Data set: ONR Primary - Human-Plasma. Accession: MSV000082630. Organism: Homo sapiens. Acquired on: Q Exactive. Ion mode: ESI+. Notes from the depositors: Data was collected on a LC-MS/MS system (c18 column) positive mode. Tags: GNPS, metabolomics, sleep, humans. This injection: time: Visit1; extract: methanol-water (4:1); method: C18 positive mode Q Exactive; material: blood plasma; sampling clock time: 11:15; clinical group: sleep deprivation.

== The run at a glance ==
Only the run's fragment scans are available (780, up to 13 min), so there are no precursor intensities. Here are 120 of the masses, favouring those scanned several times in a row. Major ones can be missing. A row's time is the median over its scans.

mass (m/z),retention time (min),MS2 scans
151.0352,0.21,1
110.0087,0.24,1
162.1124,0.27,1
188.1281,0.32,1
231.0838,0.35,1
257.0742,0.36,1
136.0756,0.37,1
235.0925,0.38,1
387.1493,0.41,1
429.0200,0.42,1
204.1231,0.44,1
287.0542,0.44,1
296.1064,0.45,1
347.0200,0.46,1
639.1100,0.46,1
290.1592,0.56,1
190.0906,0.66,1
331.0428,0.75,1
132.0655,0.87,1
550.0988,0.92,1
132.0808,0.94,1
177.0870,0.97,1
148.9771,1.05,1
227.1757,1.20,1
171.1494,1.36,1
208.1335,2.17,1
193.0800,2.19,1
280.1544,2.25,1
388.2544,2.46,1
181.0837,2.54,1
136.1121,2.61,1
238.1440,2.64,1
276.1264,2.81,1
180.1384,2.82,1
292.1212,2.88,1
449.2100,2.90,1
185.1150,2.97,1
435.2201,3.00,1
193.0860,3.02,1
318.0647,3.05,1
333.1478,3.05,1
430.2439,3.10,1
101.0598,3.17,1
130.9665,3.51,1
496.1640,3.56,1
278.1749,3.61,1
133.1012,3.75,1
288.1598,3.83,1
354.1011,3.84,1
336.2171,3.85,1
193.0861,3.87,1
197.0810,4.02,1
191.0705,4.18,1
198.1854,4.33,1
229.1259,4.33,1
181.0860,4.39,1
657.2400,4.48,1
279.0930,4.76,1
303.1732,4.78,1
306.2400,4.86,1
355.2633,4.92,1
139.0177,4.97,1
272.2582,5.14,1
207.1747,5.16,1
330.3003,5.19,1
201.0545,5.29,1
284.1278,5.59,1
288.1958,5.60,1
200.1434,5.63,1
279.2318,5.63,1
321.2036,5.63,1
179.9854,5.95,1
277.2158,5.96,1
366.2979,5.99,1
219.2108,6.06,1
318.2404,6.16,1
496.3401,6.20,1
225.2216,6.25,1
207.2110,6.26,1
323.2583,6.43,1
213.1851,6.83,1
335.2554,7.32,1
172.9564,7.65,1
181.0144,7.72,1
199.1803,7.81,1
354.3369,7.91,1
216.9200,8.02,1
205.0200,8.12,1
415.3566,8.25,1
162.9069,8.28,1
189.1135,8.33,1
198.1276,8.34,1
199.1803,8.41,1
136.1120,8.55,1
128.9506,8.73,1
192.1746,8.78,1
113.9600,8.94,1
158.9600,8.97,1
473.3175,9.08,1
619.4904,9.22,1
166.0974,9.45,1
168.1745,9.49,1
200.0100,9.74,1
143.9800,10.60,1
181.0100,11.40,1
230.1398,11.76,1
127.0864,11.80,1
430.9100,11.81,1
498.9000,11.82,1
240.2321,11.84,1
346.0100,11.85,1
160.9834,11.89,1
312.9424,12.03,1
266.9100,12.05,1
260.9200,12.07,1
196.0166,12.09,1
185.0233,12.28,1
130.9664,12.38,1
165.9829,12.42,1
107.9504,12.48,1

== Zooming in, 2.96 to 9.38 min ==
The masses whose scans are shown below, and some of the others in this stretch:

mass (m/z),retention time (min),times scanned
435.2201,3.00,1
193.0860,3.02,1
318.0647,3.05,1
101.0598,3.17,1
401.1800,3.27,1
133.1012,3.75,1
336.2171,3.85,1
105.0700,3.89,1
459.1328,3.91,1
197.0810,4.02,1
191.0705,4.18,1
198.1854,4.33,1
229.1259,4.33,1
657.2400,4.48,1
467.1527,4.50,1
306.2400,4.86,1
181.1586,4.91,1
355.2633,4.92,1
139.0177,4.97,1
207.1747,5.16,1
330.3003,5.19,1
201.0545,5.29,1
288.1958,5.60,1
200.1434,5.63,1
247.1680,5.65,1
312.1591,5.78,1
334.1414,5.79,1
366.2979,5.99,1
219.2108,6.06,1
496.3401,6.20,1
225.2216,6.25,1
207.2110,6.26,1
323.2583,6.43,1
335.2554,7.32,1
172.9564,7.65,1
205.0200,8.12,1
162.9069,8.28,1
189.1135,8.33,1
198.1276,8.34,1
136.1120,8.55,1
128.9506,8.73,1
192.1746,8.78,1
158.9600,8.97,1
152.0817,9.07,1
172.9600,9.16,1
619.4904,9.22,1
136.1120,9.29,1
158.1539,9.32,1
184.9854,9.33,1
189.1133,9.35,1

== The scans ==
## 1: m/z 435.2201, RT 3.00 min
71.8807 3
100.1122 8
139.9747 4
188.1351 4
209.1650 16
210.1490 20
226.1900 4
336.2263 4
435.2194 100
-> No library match. No confident formula. Fragments with one fitting formula: 100.1122 C6H14N+.

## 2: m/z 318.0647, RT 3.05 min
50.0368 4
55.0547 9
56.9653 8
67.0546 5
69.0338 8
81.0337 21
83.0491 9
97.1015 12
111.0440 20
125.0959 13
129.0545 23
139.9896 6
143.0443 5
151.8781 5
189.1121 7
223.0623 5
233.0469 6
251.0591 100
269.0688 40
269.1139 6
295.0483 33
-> Reads as metal adduct ion. Confidence 0.72.

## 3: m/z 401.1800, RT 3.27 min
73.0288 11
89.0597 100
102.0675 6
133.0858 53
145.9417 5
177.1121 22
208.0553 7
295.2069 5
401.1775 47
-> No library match. Candidate ion formulas, none certain: C19H29O9+ 0.69. If right, neutral C19H28O9, [M+H]+. If C19H29O9+: fragments: 177.1121 C8H17O4+, 133.0858 C6H13O3+, 89.0597 C4H9O2+, 73.0288 C3H5O2+.

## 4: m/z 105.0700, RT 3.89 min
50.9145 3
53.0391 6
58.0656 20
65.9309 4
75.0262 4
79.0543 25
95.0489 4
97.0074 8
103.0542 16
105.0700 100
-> Composition C8H9+; not identified further.

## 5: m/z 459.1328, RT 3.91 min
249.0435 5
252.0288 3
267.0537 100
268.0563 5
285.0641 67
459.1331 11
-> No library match. Candidate ion formulas, none certain: C21H23N4O6S+ 0.36.

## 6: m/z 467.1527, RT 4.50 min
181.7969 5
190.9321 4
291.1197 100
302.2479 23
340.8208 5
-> Tentative composition C20H28NaO11+. Confidence 0.52.
Peak assignments:
291.1197 = C14H20NaO5+

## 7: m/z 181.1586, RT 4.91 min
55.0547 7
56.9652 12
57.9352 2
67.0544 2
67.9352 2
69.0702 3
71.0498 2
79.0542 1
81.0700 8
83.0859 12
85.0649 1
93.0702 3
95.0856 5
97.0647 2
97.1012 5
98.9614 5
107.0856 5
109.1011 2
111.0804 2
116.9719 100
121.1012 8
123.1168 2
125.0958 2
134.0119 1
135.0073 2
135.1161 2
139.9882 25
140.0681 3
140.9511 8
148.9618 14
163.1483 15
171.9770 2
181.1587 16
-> Composition C12H21O+; not identified further. This ion alone may not settle the call. Some main peaks are unassigned, so the spectrum may be mixed.

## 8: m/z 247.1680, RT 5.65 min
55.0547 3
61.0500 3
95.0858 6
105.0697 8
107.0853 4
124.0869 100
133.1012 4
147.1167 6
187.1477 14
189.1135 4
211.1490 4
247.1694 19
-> Tentative composition C16H23O2+.

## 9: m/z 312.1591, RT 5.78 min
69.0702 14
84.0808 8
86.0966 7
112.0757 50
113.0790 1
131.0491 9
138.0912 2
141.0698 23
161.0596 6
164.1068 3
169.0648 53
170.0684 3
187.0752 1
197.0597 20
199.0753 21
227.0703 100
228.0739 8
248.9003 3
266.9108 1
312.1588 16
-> Likely Piperettine, O=C(C=CC=CC=Cc1ccc2c(c1)OCO2)N1CCCCC1 (C19H21NO3, [M+H]+). Confidence 0.72. Likely class: Benzodioxoles.
Chance of each structure for C19H21NO3 [M+H]+:
Piperettine, O=C(C=CC=CC=Cc1ccc2c(c1)OCO2)N1CCCCC1 (0.72)
other (0.28)
Peak assignments:
69.0702 = C5H9+
84.0808 = C5H10N+ tetrahydropyridinium (piperidine type)
86.0966 = C5H12N+ (*N1CCCCC1)
112.0757 = C6H10NO+ (*C(=O)N1CCCCC1)
131.0491 = C9H7O+
141.0698 = C11H9+
161.0596 = C10H9O2+
169.0648 = C12H9O+
197.0597 = C13H9O2+
199.0753 = C13H11O2+ (*C=CC=CC=Cc1ccc2c(c1)OCO2)
227.0703 = C14H11O3+ (*C(=O)C=CC=CC=Cc1ccc2c(c1)OCO2)
312.1588 = C19H22NO3+ (precursor)

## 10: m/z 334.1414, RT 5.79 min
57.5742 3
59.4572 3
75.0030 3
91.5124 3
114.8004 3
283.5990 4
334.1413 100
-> Appears at about the same time as scan 9, and the two masses fit one molecule, C19H21NO3, as [M+H]+ there and [M+Na]+ here. That would make the ion C19H21NNaO3+.

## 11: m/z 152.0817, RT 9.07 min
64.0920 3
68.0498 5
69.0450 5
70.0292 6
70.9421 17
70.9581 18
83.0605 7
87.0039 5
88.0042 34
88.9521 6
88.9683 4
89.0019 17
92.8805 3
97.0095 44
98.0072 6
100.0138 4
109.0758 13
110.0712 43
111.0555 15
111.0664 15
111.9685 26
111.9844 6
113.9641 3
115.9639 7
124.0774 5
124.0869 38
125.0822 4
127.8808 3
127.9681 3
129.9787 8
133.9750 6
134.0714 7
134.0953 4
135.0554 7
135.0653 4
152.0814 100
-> Tentative composition C7H10N3O+.

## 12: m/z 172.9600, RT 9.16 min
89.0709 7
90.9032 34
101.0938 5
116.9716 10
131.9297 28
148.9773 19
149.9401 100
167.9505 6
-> Reads as inorganic or metal-containing ion. Confidence 0.80.

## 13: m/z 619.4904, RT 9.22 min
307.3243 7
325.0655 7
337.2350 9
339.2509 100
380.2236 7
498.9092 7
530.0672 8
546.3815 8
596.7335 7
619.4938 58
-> Tentative composition C36H68NaO6+. Confidence 0.72.
Peak assignments:
337.2350 = C18H34NaO4+
339.2509 = C18H36NaO4+
619.4938 = C36H68NaO6+ (precursor)

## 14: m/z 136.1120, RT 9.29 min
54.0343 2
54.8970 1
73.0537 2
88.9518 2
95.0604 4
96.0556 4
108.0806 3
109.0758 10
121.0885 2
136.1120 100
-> Tentative composition C9H14N+.

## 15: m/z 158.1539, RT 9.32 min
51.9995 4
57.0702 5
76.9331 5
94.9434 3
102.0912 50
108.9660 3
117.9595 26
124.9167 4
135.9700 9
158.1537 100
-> Ion C9H20NO+, likely [M+H]+ of C9H19NO; structure open. Confidence 0.89.
Peak assignments:
57.0702 = C4H9+
102.0912 = C5H12NO+
158.1537 = C9H20NO+ (precursor)

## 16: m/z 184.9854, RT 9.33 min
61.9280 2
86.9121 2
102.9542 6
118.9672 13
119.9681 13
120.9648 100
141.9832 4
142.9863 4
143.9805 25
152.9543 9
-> Reads as inorganic or metal-containing ion. Confidence 0.80.

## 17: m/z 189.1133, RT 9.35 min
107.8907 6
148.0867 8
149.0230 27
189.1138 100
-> Composition C10H13N4+; not identified further. This scan alone may not settle the call.

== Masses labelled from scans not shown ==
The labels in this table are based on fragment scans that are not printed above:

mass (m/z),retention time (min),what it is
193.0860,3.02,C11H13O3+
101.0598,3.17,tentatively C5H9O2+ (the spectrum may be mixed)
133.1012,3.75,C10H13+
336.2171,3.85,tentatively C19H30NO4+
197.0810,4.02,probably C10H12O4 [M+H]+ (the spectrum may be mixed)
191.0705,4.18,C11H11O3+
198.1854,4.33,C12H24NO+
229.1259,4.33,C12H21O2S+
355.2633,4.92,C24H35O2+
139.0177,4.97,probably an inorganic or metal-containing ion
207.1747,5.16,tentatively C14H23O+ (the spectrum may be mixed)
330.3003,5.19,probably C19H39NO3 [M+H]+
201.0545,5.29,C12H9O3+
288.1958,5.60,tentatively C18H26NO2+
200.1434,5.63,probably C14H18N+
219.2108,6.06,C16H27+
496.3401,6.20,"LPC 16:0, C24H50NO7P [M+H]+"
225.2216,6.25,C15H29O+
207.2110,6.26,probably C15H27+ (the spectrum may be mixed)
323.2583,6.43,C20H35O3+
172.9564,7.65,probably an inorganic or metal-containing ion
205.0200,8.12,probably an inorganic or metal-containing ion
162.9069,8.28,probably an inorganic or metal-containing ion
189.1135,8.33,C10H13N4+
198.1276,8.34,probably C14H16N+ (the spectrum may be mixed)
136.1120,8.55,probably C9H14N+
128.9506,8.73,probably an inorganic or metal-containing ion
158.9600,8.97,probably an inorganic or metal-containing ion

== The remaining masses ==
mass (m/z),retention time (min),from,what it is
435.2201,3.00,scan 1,unassigned
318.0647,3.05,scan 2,probably a metal adduct ion
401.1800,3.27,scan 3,unassigned
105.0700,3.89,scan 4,probably C8H9+
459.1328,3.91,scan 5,unassigned
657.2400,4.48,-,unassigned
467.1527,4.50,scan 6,tentatively C20H28NaO11+
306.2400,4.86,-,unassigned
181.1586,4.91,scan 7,probably C12H21O+ (the spectrum may be mixed)
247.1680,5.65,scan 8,tentatively C16H23O2+
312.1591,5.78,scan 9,"likely Piperettine, C19H21NO3 [M+H]+"
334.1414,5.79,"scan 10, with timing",probably [M+Na]+ of the molecule that gives 312.1591 (likely Piperettine)
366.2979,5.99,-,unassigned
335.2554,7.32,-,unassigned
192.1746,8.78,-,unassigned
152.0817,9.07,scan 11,tentatively C7H10N3O+
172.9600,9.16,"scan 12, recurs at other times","probably an inorganic or metal-containing ion (perhaps background, or a peak's tail)"
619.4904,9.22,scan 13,tentatively C36H68NaO6+
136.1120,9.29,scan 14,tentatively C9H14N+
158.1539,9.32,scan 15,probably C9H19NO [M+H]+
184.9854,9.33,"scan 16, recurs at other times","probably an inorganic or metal-containing ion (perhaps background, or a peak's tail)"
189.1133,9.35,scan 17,probably C10H13N4+

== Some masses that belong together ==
- At 5.78 min, 2 masses probably come from one molecule, likely Piperettine (C19H21NO3): 312.1591 [M+H]+ and 334.1414 [M+Na]+.